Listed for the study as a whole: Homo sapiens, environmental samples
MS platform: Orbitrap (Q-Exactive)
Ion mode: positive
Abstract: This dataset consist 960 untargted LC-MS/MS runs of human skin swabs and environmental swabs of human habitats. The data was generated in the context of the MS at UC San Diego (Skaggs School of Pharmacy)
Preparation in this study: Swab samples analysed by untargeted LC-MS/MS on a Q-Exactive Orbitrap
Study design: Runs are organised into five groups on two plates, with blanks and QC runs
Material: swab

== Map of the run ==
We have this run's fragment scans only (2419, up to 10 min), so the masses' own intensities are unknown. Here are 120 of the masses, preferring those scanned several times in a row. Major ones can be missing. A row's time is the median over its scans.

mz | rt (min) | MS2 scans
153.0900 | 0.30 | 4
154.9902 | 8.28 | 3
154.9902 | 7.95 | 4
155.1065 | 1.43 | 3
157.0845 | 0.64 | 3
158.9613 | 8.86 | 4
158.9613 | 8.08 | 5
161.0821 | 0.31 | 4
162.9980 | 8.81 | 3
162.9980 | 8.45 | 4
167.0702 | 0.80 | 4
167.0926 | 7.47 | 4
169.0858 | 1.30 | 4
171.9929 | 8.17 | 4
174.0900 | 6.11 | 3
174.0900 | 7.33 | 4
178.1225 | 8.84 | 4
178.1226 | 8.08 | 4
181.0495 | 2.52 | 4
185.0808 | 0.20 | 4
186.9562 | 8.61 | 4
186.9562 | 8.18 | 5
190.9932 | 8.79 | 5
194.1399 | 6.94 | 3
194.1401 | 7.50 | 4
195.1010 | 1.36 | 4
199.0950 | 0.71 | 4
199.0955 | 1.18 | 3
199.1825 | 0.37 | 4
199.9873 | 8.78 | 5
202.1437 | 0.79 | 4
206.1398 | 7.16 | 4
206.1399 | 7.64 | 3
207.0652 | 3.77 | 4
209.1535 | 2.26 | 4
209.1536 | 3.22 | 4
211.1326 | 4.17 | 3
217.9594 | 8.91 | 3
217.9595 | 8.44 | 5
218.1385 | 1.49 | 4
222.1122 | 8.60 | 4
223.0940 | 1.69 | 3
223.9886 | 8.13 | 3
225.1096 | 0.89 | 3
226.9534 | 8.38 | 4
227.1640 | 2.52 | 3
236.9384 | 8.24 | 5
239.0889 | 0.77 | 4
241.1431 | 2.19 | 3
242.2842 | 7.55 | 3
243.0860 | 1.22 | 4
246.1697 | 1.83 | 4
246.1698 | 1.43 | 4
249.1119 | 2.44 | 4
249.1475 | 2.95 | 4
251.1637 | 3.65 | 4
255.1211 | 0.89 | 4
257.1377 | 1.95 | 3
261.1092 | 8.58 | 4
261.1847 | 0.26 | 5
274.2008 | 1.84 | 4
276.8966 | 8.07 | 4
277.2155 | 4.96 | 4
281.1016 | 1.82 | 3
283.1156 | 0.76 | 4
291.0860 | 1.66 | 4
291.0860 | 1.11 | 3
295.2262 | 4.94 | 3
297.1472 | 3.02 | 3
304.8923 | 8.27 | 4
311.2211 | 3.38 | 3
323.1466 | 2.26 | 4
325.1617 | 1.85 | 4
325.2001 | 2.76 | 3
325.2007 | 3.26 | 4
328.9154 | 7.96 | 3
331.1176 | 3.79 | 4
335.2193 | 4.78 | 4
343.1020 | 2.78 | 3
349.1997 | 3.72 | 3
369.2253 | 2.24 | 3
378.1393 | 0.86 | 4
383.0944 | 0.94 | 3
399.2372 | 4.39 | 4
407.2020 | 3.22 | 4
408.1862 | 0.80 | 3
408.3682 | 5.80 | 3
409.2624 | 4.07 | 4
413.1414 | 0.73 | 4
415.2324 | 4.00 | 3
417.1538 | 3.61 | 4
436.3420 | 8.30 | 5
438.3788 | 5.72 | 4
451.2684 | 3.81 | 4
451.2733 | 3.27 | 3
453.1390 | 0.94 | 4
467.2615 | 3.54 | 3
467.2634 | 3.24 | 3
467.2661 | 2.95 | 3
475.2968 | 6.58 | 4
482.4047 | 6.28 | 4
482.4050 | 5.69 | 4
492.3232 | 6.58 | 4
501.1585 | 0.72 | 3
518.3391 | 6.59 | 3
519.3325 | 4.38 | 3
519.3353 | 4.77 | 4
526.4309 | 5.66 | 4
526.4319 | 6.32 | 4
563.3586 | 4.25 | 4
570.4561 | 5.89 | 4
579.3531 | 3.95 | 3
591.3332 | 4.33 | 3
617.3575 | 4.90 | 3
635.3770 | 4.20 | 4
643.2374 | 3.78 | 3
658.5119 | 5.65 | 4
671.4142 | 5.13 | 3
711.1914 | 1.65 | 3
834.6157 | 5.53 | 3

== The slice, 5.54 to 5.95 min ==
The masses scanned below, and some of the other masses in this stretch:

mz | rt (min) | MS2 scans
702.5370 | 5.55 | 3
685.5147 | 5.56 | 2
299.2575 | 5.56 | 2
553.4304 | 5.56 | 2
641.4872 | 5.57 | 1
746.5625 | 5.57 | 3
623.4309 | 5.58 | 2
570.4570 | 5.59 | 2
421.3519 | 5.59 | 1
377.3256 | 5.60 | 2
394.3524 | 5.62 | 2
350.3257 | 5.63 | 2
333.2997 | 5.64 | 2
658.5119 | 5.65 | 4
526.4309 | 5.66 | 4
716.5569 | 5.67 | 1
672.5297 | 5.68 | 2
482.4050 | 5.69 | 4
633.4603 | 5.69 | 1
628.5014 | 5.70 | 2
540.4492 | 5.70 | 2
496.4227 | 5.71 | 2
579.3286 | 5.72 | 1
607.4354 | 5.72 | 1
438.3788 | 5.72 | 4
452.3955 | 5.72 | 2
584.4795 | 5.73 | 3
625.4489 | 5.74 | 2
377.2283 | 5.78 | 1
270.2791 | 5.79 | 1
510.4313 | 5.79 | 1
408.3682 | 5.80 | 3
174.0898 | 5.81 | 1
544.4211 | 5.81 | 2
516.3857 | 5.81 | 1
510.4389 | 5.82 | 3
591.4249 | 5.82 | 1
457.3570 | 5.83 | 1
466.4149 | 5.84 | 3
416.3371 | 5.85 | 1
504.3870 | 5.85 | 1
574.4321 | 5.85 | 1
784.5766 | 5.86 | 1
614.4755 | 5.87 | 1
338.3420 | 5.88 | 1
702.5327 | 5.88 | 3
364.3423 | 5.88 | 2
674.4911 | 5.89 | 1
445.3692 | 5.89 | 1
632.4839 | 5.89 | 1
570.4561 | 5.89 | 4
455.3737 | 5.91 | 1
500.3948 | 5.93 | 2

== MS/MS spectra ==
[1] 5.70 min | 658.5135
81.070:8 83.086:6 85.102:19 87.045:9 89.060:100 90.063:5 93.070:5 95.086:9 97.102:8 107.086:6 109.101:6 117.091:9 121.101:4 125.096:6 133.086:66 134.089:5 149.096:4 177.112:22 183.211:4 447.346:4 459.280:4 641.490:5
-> Tentatively C13-Alcohol-10-ethoxylate, CCCCCCCCCCCCCOCCOCCOCCOCCOCCOCCOCCOCCOCCOCCO or a related isomer (C33H68O11, [M+NH4]+). Confidence 0.52.
Structure candidates for C33H68O11 [M+NH4]+, most likely first:
  C13-Alcohol-10-ethoxylate, CCCCCCCCCCCCCOCCOCCOCCOCCOCCOCCOCCOCCOCCOCCO 0.41
  CC(C)CCCCCCCCCCOCCOCCOCCOCCOCCOCCOCCOCCOCCOCCO 0.05
  none of these 0.54
Fragment ions:
  459.280 = C20H43O11+
  183.211 = C13H27+
  177.112 = C8H17O4+
  117.091 = C6H13O2+
  109.101 = C8H13+
  107.086 = C8H11+
  97.102 = C7H13+
  95.086 = C7H11+
  93.070 = C7H9+
  89.060 = C4H9O2+
  87.045 = C4H7O2+
  85.102 = C6H13+
  83.086 = C6H11+
  81.070 = C6H9+

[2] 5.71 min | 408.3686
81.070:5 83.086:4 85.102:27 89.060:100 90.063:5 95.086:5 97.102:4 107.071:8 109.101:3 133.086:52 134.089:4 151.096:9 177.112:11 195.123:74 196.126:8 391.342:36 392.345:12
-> Tentatively 2-[2-[2-(2-tetradecoxyethoxy)ethoxy]ethoxy]ethanol, CCCCCCCCCCCCCCOCCOCCOCCOCCO or a related isomer (C22H46O5, [M+NH4]+). Confidence 0.69.
Fragment ions:
  391.342 = C22H47O5+
  195.123 = C8H19O5+
  151.096 = C6H15O4+
  107.071 = C4H11O3+
  95.086 = C7H11+
  85.102 = C6H13+
  81.070 = C6H9+

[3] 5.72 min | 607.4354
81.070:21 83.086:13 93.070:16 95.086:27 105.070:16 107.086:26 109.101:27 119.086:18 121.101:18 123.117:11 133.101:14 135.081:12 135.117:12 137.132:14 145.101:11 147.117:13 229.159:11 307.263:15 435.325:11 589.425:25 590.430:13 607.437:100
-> Tentative composition C39H59O5+. This ion alone may not settle the call. Confidence 0.56.
Fragment ions:
  607.437 = C39H59O5+ precursor
  589.425 = C39H57O4+
  435.325 = C30H43O2+
  307.263 = C20H35O2+
  229.159 = C16H21O+
  147.117 = C11H15+
  145.101 = C11H13+
  137.132 = C10H17+
  135.117 = C10H15+
  123.117 = C9H15+
  119.086 = C9H11+
  109.101 = C8H13+
  107.086 = C8H11+
  105.070 = C8H9+
  95.086 = C7H11+
  93.070 = C7H9+
  83.086 = C6H11+
  81.070 = C6H9+

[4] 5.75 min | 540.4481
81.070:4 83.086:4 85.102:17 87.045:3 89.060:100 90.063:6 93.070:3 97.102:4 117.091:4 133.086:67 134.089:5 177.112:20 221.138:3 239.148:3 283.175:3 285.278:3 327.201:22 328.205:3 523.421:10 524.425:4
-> Tentatively CCCCCCCCCCCCCCOCCOCCOCCOCCOCCOCCOCCO or a related isomer (C28H58O8, [M+NH4]+). Confidence 0.52.
Fragment ions:
  523.421 = C28H59O8+
  327.201 = C14H31O8+
  117.091 = C6H13O2+
  85.102 = C6H13+
  83.086 = C6H11+

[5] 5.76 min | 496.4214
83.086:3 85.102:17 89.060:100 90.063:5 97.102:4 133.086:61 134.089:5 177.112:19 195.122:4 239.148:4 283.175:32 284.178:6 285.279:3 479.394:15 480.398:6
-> Likely formula C26H54O7 ([M+NH4]+, ion C26H58NO7+). A better scan would help confirm this. Confidence 0.82.
Structure candidates for C26H54O7 [M+NH4]+, most likely first:
  3,6,9,12,15,18-Hexaoxadotriacontan-1-ol, CCCCCCCCCCCCCCOCCOCCOCCOCCOCCOCCO 0.28
  CCCCCCCCCCCCC(C)OCCOCCOCCOCCOCCOCCO (in silico) 0.05
  none of these 0.67
Fragment ions:
  479.394 = C26H55O7+
  283.175 = C12H27O7+
  85.102 = C6H13+

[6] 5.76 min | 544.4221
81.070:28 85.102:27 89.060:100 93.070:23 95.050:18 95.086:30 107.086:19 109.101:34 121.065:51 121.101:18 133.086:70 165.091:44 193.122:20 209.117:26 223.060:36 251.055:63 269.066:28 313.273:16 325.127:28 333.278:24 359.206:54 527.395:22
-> Likely formula C30H54O7 ([M+NH4]+, ion C30H58NO7+). A better scan would help confirm this. Confidence 0.85.
Fragment ions:
  527.395 = C30H55O7+
  359.206 = C18H31O7+
  313.273 = C19H37O3+
  223.060 = C11H11O5+
  209.117 = C12H17O3+
  193.122 = C12H17O2+
  165.091 = C10H13O2+
  121.065 = C8H9O+
  109.101 = C8H13+
  107.086 = C8H11+
  95.086 = C7H11+
  95.050 = C6H7O+
  93.070 = C7H9+
  85.102 = C6H13+
  81.070 = C6H9+

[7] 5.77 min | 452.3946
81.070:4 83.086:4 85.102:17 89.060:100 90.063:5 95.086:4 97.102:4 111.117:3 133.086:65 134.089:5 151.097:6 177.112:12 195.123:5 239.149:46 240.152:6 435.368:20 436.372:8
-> Likely CCCCCCCCCCCCCCOCCOCCOCCOCCOCCO or a close isomer (C24H50O6, [M+NH4]+). Confidence 0.72.
Fragment ions:
  435.368 = C24H51O6+
  239.149 = C10H23O6+
  195.123 = C8H19O5+
  151.097 = C6H15O4+
  97.102 = C7H13+
  85.102 = C6H13+

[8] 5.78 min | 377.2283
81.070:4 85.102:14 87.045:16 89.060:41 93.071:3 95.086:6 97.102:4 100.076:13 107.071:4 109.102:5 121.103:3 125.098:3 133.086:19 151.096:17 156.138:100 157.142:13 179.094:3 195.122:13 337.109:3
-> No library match. Candidate ion formulas, none certain: C17H33N2O7+, score 0.47. Small ions: 109.102 C8H13+, 100.076 C5H10NO+, 95.086 C7H11+, 89.060 C4H9O2+, 87.045 C4H7O2+, 85.102 C6H13+.

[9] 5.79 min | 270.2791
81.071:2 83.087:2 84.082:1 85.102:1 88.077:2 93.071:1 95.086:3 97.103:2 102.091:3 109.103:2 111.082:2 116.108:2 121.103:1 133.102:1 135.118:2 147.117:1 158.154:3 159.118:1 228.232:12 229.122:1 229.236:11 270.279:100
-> Likely formula C17H35NO ([M+H]+, ion C17H36NO+).

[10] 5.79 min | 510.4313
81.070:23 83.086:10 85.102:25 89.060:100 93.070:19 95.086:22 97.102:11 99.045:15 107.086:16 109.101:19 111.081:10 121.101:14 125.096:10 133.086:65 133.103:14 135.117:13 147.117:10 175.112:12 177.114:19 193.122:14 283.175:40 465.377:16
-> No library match. Formula: undetermined. Small ions: 147.117 C11H15+, 135.117 C10H15+, 111.081 C7H11O+, 109.101 C8H13+, 107.086 C8H11+, 99.045 C5H7O2+, 97.102 C7H13+, 95.086 C7H11+, 93.070 C7H9+, 89.060 C4H9O2+, 85.102 C6H13+, 83.086 C6H11+, 81.070 C6H9+.

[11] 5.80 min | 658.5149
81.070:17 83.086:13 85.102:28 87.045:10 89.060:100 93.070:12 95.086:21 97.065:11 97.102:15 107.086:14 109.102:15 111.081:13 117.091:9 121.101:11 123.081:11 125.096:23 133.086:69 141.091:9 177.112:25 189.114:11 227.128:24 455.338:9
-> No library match. Formula: undetermined. Small ions: 117.091 C6H13O2+, 111.081 C7H11O+, 109.102 C8H13+, 107.086 C8H11+, 97.102 C7H13+, 97.065 C6H9O+, 95.086 C7H11+, 93.070 C7H9+, 89.060 C4H9O2+, 87.045 C4H7O2+, 85.102 C6H13+, 83.086 C6H11+, 81.070 C6H9+.

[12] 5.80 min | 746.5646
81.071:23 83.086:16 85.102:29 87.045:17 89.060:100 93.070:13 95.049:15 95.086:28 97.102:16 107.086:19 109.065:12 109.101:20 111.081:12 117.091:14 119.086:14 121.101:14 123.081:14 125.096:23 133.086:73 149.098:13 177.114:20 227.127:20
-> Tentative composition C37H80NO13+. A better scan would help confirm this. Confidence 0.65.
Fragment ions:
  227.127 = C12H19O4+
  177.114 = C11H15NO+•
  119.086 = C9H11+
  117.091 = C6H13O2+
  111.081 = C7H11O+
  109.101 = C8H13+
  109.065 = C7H9O+
  107.086 = C8H11+
  97.102 = C7H13+
  95.086 = C7H11+
  95.049 = C6H7O+
  93.070 = C7H9+
  89.060 = C4H9O2+
  87.045 = C4H7O2+
  85.102 = C6H13+
  83.086 = C6H11+
  81.071 = C6H9+

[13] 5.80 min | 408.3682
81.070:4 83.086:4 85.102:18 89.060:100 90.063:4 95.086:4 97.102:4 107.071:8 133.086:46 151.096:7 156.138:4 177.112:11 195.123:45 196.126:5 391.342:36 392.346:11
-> Tentatively 2-[2-[2-(2-tetradecoxyethoxy)ethoxy]ethoxy]ethanol, CCCCCCCCCCCCCCOCCOCCOCCOCCO or a related isomer (C22H46O5, [M+NH4]+). Confidence 0.69.
Fragment ions:
  391.342 = C22H47O5+
  195.123 = C8H19O5+
  151.096 = C6H15O4+
  107.071 = C4H11O3+
  85.102 = C6H13+
  83.086 = C6H11+
  81.070 = C6H9+

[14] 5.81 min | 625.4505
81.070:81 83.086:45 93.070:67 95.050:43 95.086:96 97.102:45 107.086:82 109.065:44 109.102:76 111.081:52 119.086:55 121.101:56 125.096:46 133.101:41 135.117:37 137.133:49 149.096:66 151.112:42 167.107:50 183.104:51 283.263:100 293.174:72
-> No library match. Candidate ion formulas, none certain: C32H65O11+, score 0.33. Small ions: 137.133 C10H17+, 135.117 C10H15+, 119.086 C9H11+, 111.081 C7H11O+, 109.102 C8H13+, 109.065 C7H9O+, 107.086 C8H11+, 97.102 C7H13+, 95.086 C7H11+, 95.050 C6H7O+, 93.070 C7H9+, 83.086 C6H11+, 81.070 C6H9+.

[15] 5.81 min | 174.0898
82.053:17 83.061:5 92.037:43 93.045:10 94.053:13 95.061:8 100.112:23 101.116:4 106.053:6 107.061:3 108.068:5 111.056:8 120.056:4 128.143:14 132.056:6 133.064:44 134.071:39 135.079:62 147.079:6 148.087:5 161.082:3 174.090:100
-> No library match. Formula: undetermined. Precursor loses HCN to 147.079. Small ions: 120.056 C6H6N3+, 107.061 C6H7N2+, 95.061 C5H7N2+, 83.061 C4H7N2+.

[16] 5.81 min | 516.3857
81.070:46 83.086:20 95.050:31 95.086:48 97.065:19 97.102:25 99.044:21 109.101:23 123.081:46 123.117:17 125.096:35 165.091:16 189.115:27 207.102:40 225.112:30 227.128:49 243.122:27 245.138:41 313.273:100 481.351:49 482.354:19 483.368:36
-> Tentative composition C26H55NNaO7+. This ion alone may not settle the call. Confidence 0.62.
Fragment ions:
  313.273 = C19H37O3+
  245.138 = C12H21O5+
  243.122 = C12H19O5+
  227.128 = C12H19O4+
  225.112 = C12H17O4+
  207.102 = C12H15O3+
  189.115 = C12H15NO+•
  165.091 = C10H13O2+
  123.117 = C9H15+
  109.101 = C8H13+
  99.044 = C5H7O2+
  97.102 = C7H13+
  97.065 = C6H9O+
  95.086 = C7H11+
  95.050 = C6H7O+
  83.086 = C6H11+
  81.070 = C6H9+

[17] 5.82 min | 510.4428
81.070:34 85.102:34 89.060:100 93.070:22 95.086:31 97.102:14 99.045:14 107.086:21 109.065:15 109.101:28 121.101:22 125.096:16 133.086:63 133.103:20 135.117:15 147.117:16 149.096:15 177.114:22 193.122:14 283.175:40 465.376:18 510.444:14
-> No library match. Formula: undetermined. Small ions: 147.117 C11H15+, 135.117 C10H15+, 109.101 C8H13+, 109.065 C7H9O+, 107.086 C8H11+, 99.045 C5H7O2+, 97.102 C7H13+, 95.086 C7H11+, 93.070 C7H9+, 89.060 C4H9O2+, 85.102 C6H13+, 81.070 C6H9+.

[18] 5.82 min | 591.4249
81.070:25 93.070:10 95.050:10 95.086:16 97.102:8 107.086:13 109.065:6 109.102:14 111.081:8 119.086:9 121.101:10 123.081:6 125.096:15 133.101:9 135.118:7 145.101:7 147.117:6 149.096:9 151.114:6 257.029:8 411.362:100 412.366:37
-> Likely formula C35H58O7 ([M+H]+, ion C35H59O7+). Confidence 0.90.
Structure candidates for C35H58O7 [M+H]+, most likely first:
  CCC(CCC(C)C1CCC2C3C(=O)C=C4CC(OC5OC(CO)C(O)C(O)C5O)CCC4(C)C3CCC12C)C(C)C 0.26
  none of these 0.74
Fragment ions:
  411.362 = C29H47O+
  147.117 = C11H15+
  145.101 = C11H13+
  119.086 = C9H11+
  111.081 = C7H11O+
  109.102 = C8H13+
  109.065 = C7H9O+
  107.086 = C8H11+
  97.102 = C7H13+
  95.086 = C7H11+
  95.050 = C6H7O+
  93.070 = C7H9+
  81.070 = C6H9+

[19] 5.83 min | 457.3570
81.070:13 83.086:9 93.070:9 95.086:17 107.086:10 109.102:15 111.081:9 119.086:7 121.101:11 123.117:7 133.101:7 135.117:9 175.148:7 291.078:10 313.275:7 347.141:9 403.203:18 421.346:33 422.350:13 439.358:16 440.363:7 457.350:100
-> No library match. Formula: undetermined. Small ions: 135.117 C10H15+, 123.117 C9H15+, 119.086 C9H11+, 111.081 C7H11O+, 109.102 C8H13+, 107.086 C8H11+, 95.086 C7H11+, 93.070 C7H9+, 83.086 C6H11+, 81.070 C6H9+.

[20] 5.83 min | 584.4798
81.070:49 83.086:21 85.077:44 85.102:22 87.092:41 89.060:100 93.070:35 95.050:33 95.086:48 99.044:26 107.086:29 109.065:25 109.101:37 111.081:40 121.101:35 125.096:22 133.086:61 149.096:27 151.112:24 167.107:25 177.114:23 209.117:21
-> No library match. Formula: undetermined. Small ions: 111.081 C7H11O+, 109.101 C8H13+, 109.065 C7H9O+, 107.086 C8H11+, 99.044 C5H7O2+, 95.086 C7H11+, 95.050 C6H7O+, 93.070 C7H9+, 89.060 C4H9O2+, 87.092 C4H11N2+, 85.102 C6H13+, 85.077 C4H9N2+, 83.086 C6H11+, 81.070 C6H9+.

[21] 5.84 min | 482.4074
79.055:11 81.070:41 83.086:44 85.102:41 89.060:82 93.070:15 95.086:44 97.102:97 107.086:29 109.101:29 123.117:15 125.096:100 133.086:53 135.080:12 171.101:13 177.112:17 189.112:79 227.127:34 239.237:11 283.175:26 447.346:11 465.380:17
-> Likely formula C25H52O7 ([M+NH4]+, ion C25H56NO7+). A better scan would help confirm this. Confidence 0.72.
Structure candidates for C25H52O7 [M+NH4]+, most likely first:
  CCCCCCCCCCCCCOCCOCCOCCOCCOCCOCCO 0.28
  CC(C)CCCCCCCCCCOCCOCCOCCOCCOCCOCCO 0.09
  none of these 0.63
Fragment ions:
  465.380 = C25H53O7+
  283.175 = C12H27O7+
  239.237 = C16H31O+
  227.127 = C12H19O4+
  189.112 = C9H17O4+
  171.101 = C9H15O3+
  123.117 = C9H15+
  109.101 = C8H13+
  107.086 = C8H11+
  97.102 = C7H13+
  95.086 = C7H11+
  93.070 = C7H9+
  85.102 = C6H13+
  83.086 = C6H11+
  81.070 = C6H9+
  79.055 = C6H7+

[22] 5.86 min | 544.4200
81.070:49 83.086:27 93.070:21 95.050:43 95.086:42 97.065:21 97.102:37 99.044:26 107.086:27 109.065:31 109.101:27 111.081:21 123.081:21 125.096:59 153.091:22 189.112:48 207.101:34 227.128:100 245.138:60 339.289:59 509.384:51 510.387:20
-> Tentative composition C30H58NO7+.
Fragment ions:
  509.384 = C30H53O6+
  339.289 = C21H39O3+
  245.138 = C12H21O5+
  227.128 = C12H19O4+
  207.101 = C12H15O3+
  189.112 = C9H17O4+
  111.081 = C7H11O+
  109.101 = C8H13+
  109.065 = C7H9O+
  107.086 = C8H11+
  99.044 = C5H7O2+
  97.102 = C7H13+
  97.065 = C6H9O+
  95.086 = C7H11+
  95.050 = C6H7O+
  93.070 = C7H9+
  83.086 = C6H11+
  81.070 = C6H9+

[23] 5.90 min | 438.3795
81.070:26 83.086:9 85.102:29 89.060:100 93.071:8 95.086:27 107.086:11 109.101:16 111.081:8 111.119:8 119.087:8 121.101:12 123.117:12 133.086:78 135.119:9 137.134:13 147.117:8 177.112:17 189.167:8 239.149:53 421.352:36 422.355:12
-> Tentative composition C23H52NO6+. A better scan would help confirm this. Confidence 0.65.
Structure candidates for C23H48O6 [M+NH4]+, most likely first:
  2-[2-[2-[2-(2-tridecoxyethoxy)ethoxy]ethoxy]ethoxy]ethanol, CCCCCCCCCCCCCOCCOCCOCCOCCOCCO 0.20
  none of these 0.80
Fragment ions:
  421.352 = C23H49O6+
  239.149 = C10H23O6+
  147.117 = C11H15+
  123.117 = C9H15+
  111.081 = C7H11O+
  109.101 = C8H13+
  107.086 = C8H11+
  95.086 = C7H11+
  85.102 = C6H13+
  83.086 = C6H11+
  81.070 = C6H9+

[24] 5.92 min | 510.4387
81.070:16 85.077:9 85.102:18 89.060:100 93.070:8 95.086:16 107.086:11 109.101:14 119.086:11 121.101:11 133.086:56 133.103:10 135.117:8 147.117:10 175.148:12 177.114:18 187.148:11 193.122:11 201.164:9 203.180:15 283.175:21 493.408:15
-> Likely formula C27H56O7 ([M+NH4]+, ion C27H60NO7+). A better scan would help confirm this. Confidence 0.83.
Structure candidates for C27H56O7 [M+NH4]+, most likely first:
  CCCCCCCCCCCCCCCOCCOCCOCCOCCOCCOCCO 0.41
  none of these 0.59
Fragment ions:
  493.408 = C27H57O7+
  283.175 = C12H27O7+
  203.180 = C15H23+
  201.164 = C15H21+
  193.122 = C12H17O2+
  187.148 = C14H19+
  175.148 = C13H19+
  147.117 = C11H15+
  135.117 = C10H15+
  119.086 = C9H11+
  109.101 = C8H13+
  107.086 = C8H11+
  95.086 = C7H11+
  93.070 = C7H9+
  85.102 = C6H13+
  81.070 = C6H9+

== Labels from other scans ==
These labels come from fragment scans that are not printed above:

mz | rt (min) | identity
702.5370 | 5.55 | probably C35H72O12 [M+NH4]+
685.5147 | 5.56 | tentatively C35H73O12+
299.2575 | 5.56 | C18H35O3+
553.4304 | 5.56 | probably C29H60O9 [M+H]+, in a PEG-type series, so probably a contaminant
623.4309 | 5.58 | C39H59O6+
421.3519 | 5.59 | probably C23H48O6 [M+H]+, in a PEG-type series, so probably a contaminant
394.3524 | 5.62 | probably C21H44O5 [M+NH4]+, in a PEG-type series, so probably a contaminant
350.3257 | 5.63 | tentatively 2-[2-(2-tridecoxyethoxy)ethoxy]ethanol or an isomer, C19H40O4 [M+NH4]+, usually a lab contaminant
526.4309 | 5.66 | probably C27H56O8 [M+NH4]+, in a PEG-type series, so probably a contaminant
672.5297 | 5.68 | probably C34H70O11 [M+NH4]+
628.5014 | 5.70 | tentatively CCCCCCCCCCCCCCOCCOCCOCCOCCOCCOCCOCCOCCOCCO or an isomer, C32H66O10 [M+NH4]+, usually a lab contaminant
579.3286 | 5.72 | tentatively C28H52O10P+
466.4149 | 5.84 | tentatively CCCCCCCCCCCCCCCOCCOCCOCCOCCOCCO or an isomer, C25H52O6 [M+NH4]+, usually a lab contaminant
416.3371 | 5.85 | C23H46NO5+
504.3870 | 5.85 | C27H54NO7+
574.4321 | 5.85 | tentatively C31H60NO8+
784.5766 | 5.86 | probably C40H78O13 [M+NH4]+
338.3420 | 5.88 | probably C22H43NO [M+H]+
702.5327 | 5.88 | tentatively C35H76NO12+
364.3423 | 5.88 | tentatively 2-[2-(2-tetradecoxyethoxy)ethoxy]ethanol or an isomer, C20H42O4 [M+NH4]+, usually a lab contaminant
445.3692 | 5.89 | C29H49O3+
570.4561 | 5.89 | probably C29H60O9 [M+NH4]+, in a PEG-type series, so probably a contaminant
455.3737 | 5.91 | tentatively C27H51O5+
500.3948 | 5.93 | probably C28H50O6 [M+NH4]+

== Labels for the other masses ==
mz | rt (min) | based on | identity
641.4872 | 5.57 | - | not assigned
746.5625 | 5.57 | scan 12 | tentatively C37H80NO13+
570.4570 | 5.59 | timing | probably [M+NH4]+ of the molecule that gives 553.4304 (C29H60O9), in a PEG-type series, so probably a contaminant
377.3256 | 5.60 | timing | probably [M+H]+ of the molecule that gives 394.3524 (C21H44O5), in a PEG-type series, so probably a contaminant
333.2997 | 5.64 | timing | probably [M+H]+ of the molecule that gives 350.3257 (tentatively 2-[2-(2-tridecoxyethoxy)ethoxy]ethanol or an isomer), usually a lab contaminant
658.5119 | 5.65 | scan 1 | tentatively C13-Alcohol-10-ethoxylate or an isomer, C33H68O11 [M+NH4]+, usually a lab contaminant
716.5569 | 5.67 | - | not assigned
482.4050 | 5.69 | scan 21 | probably C25H52O7 [M+NH4]+, in a PEG-type series, so probably a contaminant
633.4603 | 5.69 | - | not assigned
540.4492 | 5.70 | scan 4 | tentatively CCCCCCCCCCCCCCOCCOCCOCCOCCOCCOCCOCCO or an isomer, C28H58O8 [M+NH4]+, usually a lab contaminant
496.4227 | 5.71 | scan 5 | probably C26H54O7 [M+NH4]+, in a PEG-type series, so probably a contaminant
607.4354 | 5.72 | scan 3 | tentatively C39H59O5+
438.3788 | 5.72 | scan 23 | tentatively C23H52NO6+, in a PEG-type series, so probably a contaminant
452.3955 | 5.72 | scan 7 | likely CCCCCCCCCCCCCCOCCOCCOCCOCCOCCO or an isomer, C24H50O6 [M+NH4]+, usually a lab contaminant
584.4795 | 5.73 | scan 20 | not assigned
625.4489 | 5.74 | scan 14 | not assigned
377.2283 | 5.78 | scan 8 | not assigned
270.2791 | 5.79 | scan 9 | probably C17H35NO [M+H]+
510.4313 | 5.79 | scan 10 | not assigned
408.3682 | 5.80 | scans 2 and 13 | tentatively 2-[2-[2-(2-tetradecoxyethoxy)ethoxy]ethoxy]ethanol or an isomer, C22H46O5 [M+NH4]+, usually a lab contaminant
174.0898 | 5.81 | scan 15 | not assigned
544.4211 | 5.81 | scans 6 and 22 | probably C30H54O7 [M+NH4]+
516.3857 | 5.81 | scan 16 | tentatively C26H55NNaO7+
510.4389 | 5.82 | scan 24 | probably C27H56O7 [M+NH4]+
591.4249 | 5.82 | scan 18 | probably C35H58O7 [M+H]+
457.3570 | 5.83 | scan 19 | not assigned
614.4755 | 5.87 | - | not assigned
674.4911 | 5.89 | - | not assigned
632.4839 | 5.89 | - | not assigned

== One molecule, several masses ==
- At 5.56 min, 2 masses probably come from one molecule, C29H60O9, in a PEG-type series, so probably a contaminant: 553.4304 [M+H]+ and 570.4570 [M+NH4]+.
- At 5.62 min, 2 masses probably come from one molecule, C21H44O5, in a PEG-type series, so probably a contaminant: 394.3524 [M+NH4]+ and 377.3256 [M+H]+.
- At 5.63 min, 2 masses probably come from one molecule, tentatively 2-[2-(2-tridecoxyethoxy)ethoxy]ethanol or an isomer (C19H40O4), usually a lab contaminant: 350.3257 [M+NH4]+ and 333.2997 [M+H]+.